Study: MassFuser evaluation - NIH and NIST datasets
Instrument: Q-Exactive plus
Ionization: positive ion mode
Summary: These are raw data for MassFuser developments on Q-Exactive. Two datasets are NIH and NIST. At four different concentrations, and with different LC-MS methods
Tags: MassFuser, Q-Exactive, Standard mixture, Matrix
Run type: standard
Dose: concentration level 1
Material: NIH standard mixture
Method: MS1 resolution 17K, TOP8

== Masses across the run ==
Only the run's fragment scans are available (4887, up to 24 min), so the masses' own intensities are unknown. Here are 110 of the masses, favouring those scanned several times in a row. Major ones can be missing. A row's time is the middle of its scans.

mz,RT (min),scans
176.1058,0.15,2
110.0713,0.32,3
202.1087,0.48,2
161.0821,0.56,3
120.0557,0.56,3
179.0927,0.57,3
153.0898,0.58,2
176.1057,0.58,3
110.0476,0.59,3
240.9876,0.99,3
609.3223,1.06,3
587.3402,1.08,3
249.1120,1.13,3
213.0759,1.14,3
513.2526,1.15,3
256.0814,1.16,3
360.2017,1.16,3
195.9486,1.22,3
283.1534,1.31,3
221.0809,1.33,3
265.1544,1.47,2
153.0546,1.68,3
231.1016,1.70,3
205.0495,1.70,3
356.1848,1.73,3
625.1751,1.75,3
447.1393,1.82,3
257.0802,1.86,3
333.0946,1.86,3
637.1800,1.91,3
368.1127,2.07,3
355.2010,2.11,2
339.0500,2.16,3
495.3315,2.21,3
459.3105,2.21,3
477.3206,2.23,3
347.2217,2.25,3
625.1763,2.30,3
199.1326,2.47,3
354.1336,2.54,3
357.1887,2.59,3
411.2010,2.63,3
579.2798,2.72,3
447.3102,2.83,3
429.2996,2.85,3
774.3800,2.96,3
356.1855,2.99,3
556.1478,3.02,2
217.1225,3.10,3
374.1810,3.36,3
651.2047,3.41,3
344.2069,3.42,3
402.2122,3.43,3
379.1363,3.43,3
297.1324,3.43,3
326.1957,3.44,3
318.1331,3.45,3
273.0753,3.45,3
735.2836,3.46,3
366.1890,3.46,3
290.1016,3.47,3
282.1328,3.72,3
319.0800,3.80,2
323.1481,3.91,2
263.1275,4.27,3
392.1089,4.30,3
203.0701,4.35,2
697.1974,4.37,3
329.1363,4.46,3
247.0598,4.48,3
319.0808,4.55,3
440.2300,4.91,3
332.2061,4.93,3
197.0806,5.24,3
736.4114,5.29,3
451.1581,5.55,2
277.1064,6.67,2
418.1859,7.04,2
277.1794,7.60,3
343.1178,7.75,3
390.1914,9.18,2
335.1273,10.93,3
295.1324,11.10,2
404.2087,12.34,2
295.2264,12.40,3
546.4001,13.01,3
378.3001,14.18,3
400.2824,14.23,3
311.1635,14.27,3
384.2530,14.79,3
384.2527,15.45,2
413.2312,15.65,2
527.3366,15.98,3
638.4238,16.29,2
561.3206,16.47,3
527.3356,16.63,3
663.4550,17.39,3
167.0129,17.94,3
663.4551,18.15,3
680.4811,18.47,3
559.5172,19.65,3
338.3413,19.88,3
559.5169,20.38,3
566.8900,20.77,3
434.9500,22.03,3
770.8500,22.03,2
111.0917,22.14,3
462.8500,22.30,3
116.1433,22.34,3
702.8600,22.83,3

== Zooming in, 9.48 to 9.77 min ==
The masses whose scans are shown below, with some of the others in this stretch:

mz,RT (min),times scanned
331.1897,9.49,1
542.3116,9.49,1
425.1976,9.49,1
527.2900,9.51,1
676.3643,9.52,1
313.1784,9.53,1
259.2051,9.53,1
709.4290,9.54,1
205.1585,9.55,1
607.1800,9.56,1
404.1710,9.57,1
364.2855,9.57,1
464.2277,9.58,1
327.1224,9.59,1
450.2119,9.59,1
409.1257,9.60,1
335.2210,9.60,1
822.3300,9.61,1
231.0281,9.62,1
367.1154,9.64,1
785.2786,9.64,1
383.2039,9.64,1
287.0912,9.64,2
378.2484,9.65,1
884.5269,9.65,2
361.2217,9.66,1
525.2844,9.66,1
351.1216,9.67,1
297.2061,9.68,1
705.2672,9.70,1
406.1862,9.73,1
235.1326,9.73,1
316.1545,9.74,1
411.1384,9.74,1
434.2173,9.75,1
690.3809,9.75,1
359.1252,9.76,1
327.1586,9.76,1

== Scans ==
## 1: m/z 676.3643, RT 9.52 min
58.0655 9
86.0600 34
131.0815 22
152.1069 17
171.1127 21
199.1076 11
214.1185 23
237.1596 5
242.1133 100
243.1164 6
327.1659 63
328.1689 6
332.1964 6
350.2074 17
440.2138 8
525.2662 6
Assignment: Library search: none. No formula scored well. Fragments with one fitting formula: 131.0815 C5H11N2O2+, 86.0600 C4H8NO+, 58.0655 C3H8N+.

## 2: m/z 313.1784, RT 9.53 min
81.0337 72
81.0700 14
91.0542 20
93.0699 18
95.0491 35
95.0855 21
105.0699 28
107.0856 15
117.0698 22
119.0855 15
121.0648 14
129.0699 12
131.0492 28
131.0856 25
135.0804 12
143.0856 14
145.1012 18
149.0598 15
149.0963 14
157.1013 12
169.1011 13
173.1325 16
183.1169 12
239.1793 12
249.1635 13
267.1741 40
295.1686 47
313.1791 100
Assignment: Level 3: related to the [M+H]+ ion of 1-Naphthalenecarboxylic acid, 5-[2-(3-furanyl)ethyl]decahydro-1,4a-dimethyl-6-methylene-, (1S,4aS,5R)-, C=C1CCC2C(C)(C(=O)O)CCCC2(C)C1CCc1ccoc1, with -H4 (-4.0313 Da). That gives C20H24O3 ([M+H]+). The scaffold is a hypothesis.
Annotated peaks: 81.0337 C5H5O+; 81.0700 C6H9+; 91.0542 C7H7+; 93.0699 C7H9+; 95.0491 C6H7O+; 95.0855 C7H11+; 105.0699 C8H9+; 107.0856 C8H11+; 117.0698 C9H9+; 119.0855 C9H11+; 121.0648 C8H9O+; 129.0699 C10H9+; 131.0492 C9H7O+; 131.0856 C10H11+; 135.0804 C9H11O+; 143.0856 C11H11+; 145.1012 C11H13+; 149.0963 C10H13O+; 157.1013 C12H13+; 169.1011 C13H13+; 173.1325 C13H17+; 249.1635 C19H21+; 267.1741 C19H23O+; 295.1686 C20H23O2+; 313.1791 precursor

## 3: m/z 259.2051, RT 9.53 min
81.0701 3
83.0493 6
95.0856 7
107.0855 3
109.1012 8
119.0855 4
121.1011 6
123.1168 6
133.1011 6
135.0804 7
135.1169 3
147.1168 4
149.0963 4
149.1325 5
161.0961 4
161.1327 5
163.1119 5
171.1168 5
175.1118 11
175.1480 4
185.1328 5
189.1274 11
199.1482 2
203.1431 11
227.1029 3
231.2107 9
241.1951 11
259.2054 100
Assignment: The ion is C18H27O+.
Annotated peaks: 81.0701 C6H9+; 83.0493 C5H7O+; 95.0856 C7H11+; 107.0855 C8H11+; 109.1012 C8H13+; 119.0855 C9H11+; 121.1011 C9H13+; 123.1168 C9H15+; 133.1011 C10H13+; 135.0804 C9H11O+; 135.1169 C10H15+; 147.1168 C11H15+; 149.0963 C10H13O+; 149.1325 C11H17+; 161.0961 C11H13O+; 161.1327 C12H17+; 163.1119 C11H15O+; 171.1168 C13H15+; 175.1118 C12H15O+; 175.1480 C13H19+; 185.1328 C14H17+; 189.1274 C13H17O+; 199.1482 C15H19+; 203.1431 C14H19O+; 231.2107 C17H27+; 241.1951 C18H25+; 259.2054 precursor

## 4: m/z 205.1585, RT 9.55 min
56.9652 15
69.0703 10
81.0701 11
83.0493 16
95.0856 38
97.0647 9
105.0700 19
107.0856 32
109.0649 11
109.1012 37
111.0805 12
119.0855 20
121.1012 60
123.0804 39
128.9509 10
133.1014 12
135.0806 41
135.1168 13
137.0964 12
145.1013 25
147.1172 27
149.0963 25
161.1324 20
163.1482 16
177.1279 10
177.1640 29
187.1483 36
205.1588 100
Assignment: The ion is C14H21O+.
Annotated peaks: 69.0703 C5H9+; 81.0701 C6H9+; 83.0493 C5H7O+; 95.0856 C7H11+; 97.0647 C6H9O+; 105.0700 C8H9+; 107.0856 C8H11+; 109.0649 C7H9O+; 109.1012 C8H13+; 111.0805 C7H11O+; 119.0855 C9H11+; 121.1012 C9H13+; 123.0804 C8H11O+; 133.1014 C10H13+; 135.0806 C9H11O+; 135.1168 C10H15+; 137.0964 C9H13O+; 145.1013 C11H13+; 147.1172 C11H15+; 149.0963 C10H13O+; 161.1324 C12H17+; 163.1482 C12H19+; 177.1279 C12H17O+; 177.1640 C13H21+; 187.1483 C14H19+; 205.1588 precursor

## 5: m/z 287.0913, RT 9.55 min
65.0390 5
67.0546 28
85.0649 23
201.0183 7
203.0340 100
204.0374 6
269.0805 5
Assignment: The ion is C16H15O5+. Likely class: Coumarins and derivatives.
Annotated peaks: 65.0390 C5H5+; 67.0546 C5H7+; 85.0649 C5H9O+; 203.0340 C11H7O4+; 269.0805 C16H13O4+

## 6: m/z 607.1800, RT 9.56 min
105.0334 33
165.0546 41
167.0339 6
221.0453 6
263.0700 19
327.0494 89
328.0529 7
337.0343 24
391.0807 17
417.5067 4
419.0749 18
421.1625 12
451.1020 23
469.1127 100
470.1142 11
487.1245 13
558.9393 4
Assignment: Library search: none. Tentative formulas, best first: C32H31O12+ 0.62. The first would be C32H30O12 as [M+H]+. Assuming C32H31O12+: assigned product ions: 487.1245 C24H23O11+, 469.1127 C24H21O10+, 451.1020 C24H19O9+, 421.1625 C25H25O6+, 419.0749 C23H15O8+, 391.0807 C22H15O7+, 327.0494 C17H11O7+, 263.0700 C17H11O3+, 221.0453 C11H9O5+, 167.0339 C8H7O4+, 165.0546 C9H9O3+, 105.0334 C7H5O+.

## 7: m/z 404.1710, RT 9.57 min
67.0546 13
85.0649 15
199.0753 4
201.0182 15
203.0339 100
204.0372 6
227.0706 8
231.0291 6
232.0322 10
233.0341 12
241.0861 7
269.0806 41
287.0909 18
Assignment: [M+NH4]+ of C21H22O7; a weak lead is CC=C(C)C(=O)OC(COc1c2occc2cc2ccc(=O)oc12)C(C)(C)O or something close to it. Likely class: Coumarins and derivatives.
Annotated peaks: 67.0546 C5H7+; 85.0649 C5H9O+; 199.0753 C13H11O2+; 203.0339 C11H7O4+; 227.0706 C14H11O3+; 231.0291 C12H7O5+; 241.0861 C15H13O3+; 269.0806 C16H13O4+; 287.0909 C16H15O5+

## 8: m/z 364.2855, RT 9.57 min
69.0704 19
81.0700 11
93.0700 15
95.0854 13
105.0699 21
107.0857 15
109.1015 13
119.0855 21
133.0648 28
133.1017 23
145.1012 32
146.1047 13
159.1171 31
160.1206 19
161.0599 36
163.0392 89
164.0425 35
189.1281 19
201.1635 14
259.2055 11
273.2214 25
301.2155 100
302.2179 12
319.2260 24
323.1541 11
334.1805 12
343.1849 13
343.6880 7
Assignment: Best ion formula, uncertain: C22H38NO3+.
Annotated peaks: 69.0704 C5H9+; 81.0700 C6H9+; 93.0700 C7H9+; 95.0854 C7H11+; 105.0699 C8H9+; 107.0857 C8H11+; 109.1015 C8H13+; 119.0855 C9H11+; 133.0648 C9H9O+; 133.1017 C10H13+; 145.1012 C11H13+; 159.1171 C12H15+; 161.0599 C10H9O2+; 163.0392 C9H7O3+; 189.1281 C13H17O+; 201.1635 C15H21+; 259.2055 C18H27O+; 273.2214 C19H29O+; 301.2155 C20H29O2+; 319.2260 C20H31O3+

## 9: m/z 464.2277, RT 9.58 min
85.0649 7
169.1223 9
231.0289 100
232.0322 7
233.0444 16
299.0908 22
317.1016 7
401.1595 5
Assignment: Ion C24H34NO8+, likely [M+NH4]+ of C24H30O8; structure open. Likely class: Coumarins and derivatives.
Annotated peaks: 85.0649 C5H9O+; 169.1223 C10H17O2+; 231.0289 C12H7O5+; 233.0444 C12H9O5+; 317.1016 C17H17O6+; 401.1595 C22H25O7+
Ranked candidates for C24H30O8 [M+NH4]+: CCOC(C)(C)C(COc1c2occc2c(OC)c2ccc(=O)oc12)OC(=O)CC(C)C (in silico): 0.22; something else: 0.78

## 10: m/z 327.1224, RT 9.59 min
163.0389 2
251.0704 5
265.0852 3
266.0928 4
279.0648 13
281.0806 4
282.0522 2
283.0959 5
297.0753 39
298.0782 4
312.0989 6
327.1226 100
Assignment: The ion is C19H19O5+.
Annotated peaks: 163.0389 C9H7O3+; 251.0704 C16H11O3+; 265.0852 C17H13O3+; 279.0648 C17H11O4+; 281.0806 C17H13O4+; 283.0959 C17H15O4+; 297.0753 C17H13O5+; 312.0989 C18H16O5+•; 327.1226 precursor

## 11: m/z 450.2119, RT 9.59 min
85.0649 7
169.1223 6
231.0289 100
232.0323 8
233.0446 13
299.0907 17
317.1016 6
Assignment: Ion C23H32NO8+, likely [M+NH4]+ of C23H28O8; structure open. Likely class: Coumarins and derivatives.
Annotated peaks: 85.0649 C5H9O+; 169.1223 C10H17O2+; 231.0289 C12H7O5+; 233.0446 C12H9O5+; 317.1016 C17H17O6+
Ranked candidates for C23H28O8 [M+NH4]+: COc1c2ccoc2c(OCC(OC(=O)CC(C)C)C(C)(C)OC)c2oc(=O)ccc12 (in silico): 0.19; something else: 0.81

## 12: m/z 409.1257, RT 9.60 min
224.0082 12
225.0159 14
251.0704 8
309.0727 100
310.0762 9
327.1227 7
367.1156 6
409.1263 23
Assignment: Elutes with scan 7, and together they fit one molecule, C21H22O7, as [M+NH4]+ there and [M+Na]+ here. [M+Na]+ of C21H22O7; probably CC=C(C)C(=O)OC(COc1c2occc2cc2ccc(=O)oc12)C(C)(C)O or a near isomer. Likely class: Coumarins and derivatives.
Annotated peaks: 225.0159 C11H6NaO4+; 251.0704 C16H11O3+; 309.0727 C16H14NaO5+; 327.1227 C19H19O5+; 367.1156 C19H20NaO6+; 409.1263 precursor
Ranked candidates for C21H22O7 [M+Na]+: CC=C(C)C(=O)OC(COc1c2occc2cc2ccc(=O)oc12)C(C)(C)O: 0.14; CC=C(C)C(=O)OC(C)(C)C(O)COc1c2occc2cc2ccc(=O)oc12: 0.06; something else: 0.80

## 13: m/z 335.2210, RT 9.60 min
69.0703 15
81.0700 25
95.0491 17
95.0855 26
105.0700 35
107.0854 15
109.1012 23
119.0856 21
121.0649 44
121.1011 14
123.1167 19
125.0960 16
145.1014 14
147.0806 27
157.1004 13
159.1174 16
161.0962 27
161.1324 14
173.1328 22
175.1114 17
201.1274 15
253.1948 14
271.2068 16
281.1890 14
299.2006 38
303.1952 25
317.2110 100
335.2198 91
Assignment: The ion is C20H31O4+.
Annotated peaks: 69.0703 C5H9+; 81.0700 C6H9+; 95.0491 C6H7O+; 95.0855 C7H11+; 105.0700 C8H9+; 107.0854 C8H11+; 109.1012 C8H13+; 119.0856 C9H11+; 121.0649 C8H9O+; 121.1011 C9H13+; 123.1167 C9H15+; 125.0960 C8H13O+; 145.1014 C11H13+; 147.0806 C10H11O+; 157.1004 C12H13+; 159.1174 C12H15+; 161.0962 C11H13O+; 161.1324 C12H17+; 173.1328 C13H17+; 175.1114 C12H15O+; 201.1274 C14H17O+; 253.1948 C19H25+; 271.2068 C19H27O+; 281.1890 C20H25O+; 299.2006 C20H27O2+; 303.1952 C19H27O3+; 317.2110 C20H29O3+; 335.2198 precursor
Ranked candidates for C20H30O4 [M+H]+: C=C1C(=O)C(O)=CC2C1(C)CCC(C)C2(C)CCC(C)CC(=O)O: 0.10; CC1=CC(=O)CC2C1(C)CC(=O)C(C)C2(C)CCC(C)CC(=O)O: 0.03; something else: 0.87

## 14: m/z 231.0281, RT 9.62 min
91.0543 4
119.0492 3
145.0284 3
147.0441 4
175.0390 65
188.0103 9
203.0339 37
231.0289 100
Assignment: The ion is C12H7O5+.
Annotated peaks: 145.0284 C9H5O2+; 147.0441 C9H7O2+; 175.0390 C10H7O3+; 203.0339 C11H7O4+; 231.0289 precursor

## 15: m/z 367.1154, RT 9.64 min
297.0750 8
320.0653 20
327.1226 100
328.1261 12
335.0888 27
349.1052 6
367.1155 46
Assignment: The ion is C19H20NaO6+.
Annotated peaks: 327.1226 C19H19O5+; 335.0888 C18H16NaO5+; 349.1052 C19H18NaO5+; 367.1155 precursor

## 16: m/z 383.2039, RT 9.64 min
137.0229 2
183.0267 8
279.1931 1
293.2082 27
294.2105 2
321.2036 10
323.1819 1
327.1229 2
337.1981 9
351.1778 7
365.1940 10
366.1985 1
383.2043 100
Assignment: [M+Na]+ of C18H32O7; a weak lead is CCCCCCCCCCC(C(=O)O)C(O)(CCC(=O)OC)C(=O)O or something close to it. Likely class: Carboxylic acids and derivatives.
Annotated peaks: 137.0229 C7H5O3+; 183.0267 C6H8NaO5+; 279.1931 C15H28NaO3+; 293.2082 C16H30NaO3+; 321.2036 C17H30NaO4+; 323.1819 C16H28NaO5+; 337.1981 C17H30NaO5+; 351.1778 C17H28NaO6+; 365.1940 C18H30NaO6+; 383.2043 precursor
Ranked candidates for C18H32O7 [M+Na]+: CCCCCCCCCCC(C(=O)O)C(O)(CCC(=O)OC)C(=O)O: 0.29; 2-(6-ethoxycarbonylundecan-6-yl)-2-hydroxybutanedioic acid, CCCCCC(CCCCC)(C(=O)OCC)C(O)(CC(=O)O)C(=O)O: 0.06; 3,5-diethyl-4-hydroxyundecane-2,3,4-tricarboxylic acid, CCCCCCC(CC)(C(=O)O)C(O)(C(=O)O)C(CC)(CC)C(=O)O: 0.03; something else: 0.62

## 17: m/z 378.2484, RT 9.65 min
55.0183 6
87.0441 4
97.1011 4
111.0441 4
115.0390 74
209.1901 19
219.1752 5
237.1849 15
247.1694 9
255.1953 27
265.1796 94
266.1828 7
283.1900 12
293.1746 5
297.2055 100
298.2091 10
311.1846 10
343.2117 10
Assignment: Elutes with scan 16, and the two masses fit one molecule, C18H32O7, as [M+Na]+ there and [M+NH4]+ here. C18H32O7, [M+NH4]+, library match (level 2). SMILES CCCCCCCCCCC(C(=O)O)C(O)(CCC(=O)OC)C(=O)O The spectrum does not place double bonds or branches. (Carboxylic acids and derivatives).
Annotated peaks: 87.0441 C4H7O2+; 111.0441 C6H7O2+; 115.0390 C5H7O3+; 209.1901 C14H25O+; 219.1752 C15H23O+; 237.1849 C15H25O2+; 247.1694 C16H23O2+; 255.1953 C15H27O3+; 265.1796 C16H25O3+; 283.1900 C16H27O4+; 293.1746 C17H25O4+; 297.2055 C17H29O4+; 343.2117 C18H31O6+

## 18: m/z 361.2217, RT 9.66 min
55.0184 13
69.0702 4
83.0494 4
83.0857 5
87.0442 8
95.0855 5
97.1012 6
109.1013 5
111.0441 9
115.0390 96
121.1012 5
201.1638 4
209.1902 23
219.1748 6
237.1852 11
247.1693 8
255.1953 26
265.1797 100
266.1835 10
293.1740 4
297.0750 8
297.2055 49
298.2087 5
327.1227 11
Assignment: Comes out with scan 17, and together they fit one molecule, C18H32O7, as [M+NH4]+ there and [M+H]+ here. Level 3: C18H32O7 | [M+H]+ | CCCCCCCCCCC(C(=O)O)C(O)(CCC(=O)OC)C(=O)O or isomer The spectrum does not place double bonds or branches. Compound class: Organic acids and derivatives > Carboxylic acids and derivatives.
Annotated peaks: 83.0494 C5H7O+; 87.0442 C4H7O2+; 95.0855 C7H11+; 111.0441 C6H7O2+; 115.0390 C5H7O3+; 121.1012 C9H13+; 201.1638 C15H21+; 209.1902 C14H25O+; 219.1748 C15H23O+; 237.1852 C15H25O2+; 247.1693 C16H23O2+; 255.1953 C15H27O3+; 265.1797 C16H25O3+; 293.1740 C17H25O4+; 297.2055 C17H29O4+

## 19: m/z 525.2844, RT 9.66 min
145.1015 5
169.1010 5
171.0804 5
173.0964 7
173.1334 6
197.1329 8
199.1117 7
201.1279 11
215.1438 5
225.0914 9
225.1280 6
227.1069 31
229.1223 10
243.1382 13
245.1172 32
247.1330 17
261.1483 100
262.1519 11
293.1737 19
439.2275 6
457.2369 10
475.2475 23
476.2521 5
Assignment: Best ion formula, uncertain: C31H41O7+.
Annotated peaks: 145.1015 C11H13+; 169.1010 C13H13+; 171.0804 C12H11O+; 173.0964 C12H13O+; 173.1334 C13H17+; 197.1329 C15H17+; 199.1117 C14H15O+; 201.1279 C14H17O+; 215.1438 C15H19O+; 225.0914 C15H13O2+; 225.1280 C16H17O+; 227.1069 C15H15O2+; 229.1223 C15H17O2+; 243.1382 C16H19O2+; 245.1172 C15H17O3+; 247.1330 C15H19O3+; 261.1483 C16H21O3+; 293.1737 C17H25O4+; 439.2275 C30H31O3+; 457.2369 C30H33O4+; 475.2475 C30H35O5+
Ranked candidates for C31H40O7 [M+H]+: COC1(C)C2=C(CC(C)(CO)C2)C(=O)C2(CCc3c(CCO)c(C)c4c(c3O2)CC(C)(C(=O)O)C4)C12CC2 (in silico): 0.18; something else: 0.82

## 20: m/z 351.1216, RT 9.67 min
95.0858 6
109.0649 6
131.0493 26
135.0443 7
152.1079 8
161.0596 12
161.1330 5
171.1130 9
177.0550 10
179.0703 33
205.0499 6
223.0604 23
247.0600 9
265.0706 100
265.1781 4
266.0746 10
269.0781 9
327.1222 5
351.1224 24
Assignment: Best ion formula, uncertain: C21H19O5+. Possibly formed in the source.
Annotated peaks: 95.0858 C7H11+; 109.0649 C7H9O+; 131.0493 C9H7O+; 135.0443 C8H7O2+; 161.0596 C10H9O2+; 177.0550 C10H9O3+; 179.0703 C10H11O3+; 205.0499 C11H9O4+; 223.0604 C11H11O5+; 247.0600 C13H11O5+; 351.1224 precursor

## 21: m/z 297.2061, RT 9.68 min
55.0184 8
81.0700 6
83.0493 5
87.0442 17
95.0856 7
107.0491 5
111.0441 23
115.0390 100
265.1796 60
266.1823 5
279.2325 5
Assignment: Best ion formula, uncertain: C17H29O4+.
Annotated peaks: 55.0184 C3H3O+; 81.0700 C6H9+; 83.0493 C5H7O+; 87.0442 C4H7O2+; 95.0856 C7H11+; 107.0491 C7H7O+; 111.0441 C6H7O2+; 115.0390 C5H7O3+; 265.1796 C16H25O3+

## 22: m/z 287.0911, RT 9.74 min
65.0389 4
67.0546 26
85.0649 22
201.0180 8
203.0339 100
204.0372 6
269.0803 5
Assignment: The ion is C16H15O5+. Likely class: Coumarins and derivatives.
Annotated peaks: 65.0389 C5H5+; 67.0546 C5H7+; 85.0649 C5H9O+; 203.0339 C11H7O4+; 269.0803 C16H13O4+

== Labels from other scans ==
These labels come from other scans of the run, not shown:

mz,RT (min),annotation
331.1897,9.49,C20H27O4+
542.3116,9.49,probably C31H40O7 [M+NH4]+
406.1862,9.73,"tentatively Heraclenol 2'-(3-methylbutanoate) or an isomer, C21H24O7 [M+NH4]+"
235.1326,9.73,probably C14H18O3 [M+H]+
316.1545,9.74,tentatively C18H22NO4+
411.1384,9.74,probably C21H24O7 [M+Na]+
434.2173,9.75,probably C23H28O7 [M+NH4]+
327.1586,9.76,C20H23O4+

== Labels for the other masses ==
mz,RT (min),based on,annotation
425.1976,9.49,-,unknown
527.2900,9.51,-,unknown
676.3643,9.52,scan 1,unknown
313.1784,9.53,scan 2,probably C20H24O3 [M+H]+
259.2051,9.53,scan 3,C18H27O+
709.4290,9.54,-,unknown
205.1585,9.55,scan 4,C14H21O+
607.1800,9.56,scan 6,unknown
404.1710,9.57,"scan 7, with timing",probably [M+NH4]+ of the molecule that gives 409.1257 (C21H22O7)
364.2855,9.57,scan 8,tentatively C22H38NO3+
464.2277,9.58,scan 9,probably C24H30O8 [M+NH4]+
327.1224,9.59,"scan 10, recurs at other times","C19H19O5+ (perhaps background, or a peak's tail)"
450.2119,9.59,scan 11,probably C23H28O8 [M+NH4]+
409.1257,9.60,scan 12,"likely CC=C(C)C(=O)OC(COc1c2occc2cc2ccc(=O)oc12)C(C)(C)O or an isomer, C21H22O7 [M+Na]+"
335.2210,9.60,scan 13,C20H31O4+
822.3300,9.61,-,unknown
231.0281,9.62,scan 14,C12H7O5+
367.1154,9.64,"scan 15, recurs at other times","C19H20NaO6+ (perhaps background, or a peak's tail)"
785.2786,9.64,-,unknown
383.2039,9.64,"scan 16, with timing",probably [M+Na]+ of the molecule that gives 378.2484 (putatively CCCCCCCCCCC(C(=O)O)C(O)(CCC(=O)OC)C(=O)O or an isomer)
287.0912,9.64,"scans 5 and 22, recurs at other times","C16H15O5+ (perhaps background, or a peak's tail)"
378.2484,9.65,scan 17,"putatively CCCCCCCCCCC(C(=O)O)C(O)(CCC(=O)OC)C(=O)O or an isomer, C18H32O7 [M+NH4]+"
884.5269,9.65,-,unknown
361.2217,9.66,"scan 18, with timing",probably [M+H]+ of the molecule that gives 378.2484 (putatively CCCCCCCCCCC(C(=O)O)C(O)(CCC(=O)OC)C(=O)O or an isomer)
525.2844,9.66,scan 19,tentatively C31H41O7+
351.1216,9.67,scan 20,tentatively C21H19O5+
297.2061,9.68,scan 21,tentatively C17H29O4+
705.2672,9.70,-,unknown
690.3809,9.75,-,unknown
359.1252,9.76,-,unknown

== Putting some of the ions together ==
- At 9.60 min, 2 masses probably come from one molecule, likely CC=C(C)C(=O)OC(COc1c2occc2cc2ccc(=O)oc12)C(C)(C)O or an isomer (C21H22O7): 409.1257 [M+Na]+ and 404.1710 [M+NH4]+.
- At 9.65 min, 3 masses probably come from one molecule, putatively CCCCCCCCCCC(C(=O)O)C(O)(CCC(=O)OC)C(=O)O or an isomer (C18H32O7): 378.2484 [M+NH4]+, 361.2217 [M+H]+ and 383.2039 [M+Na]+.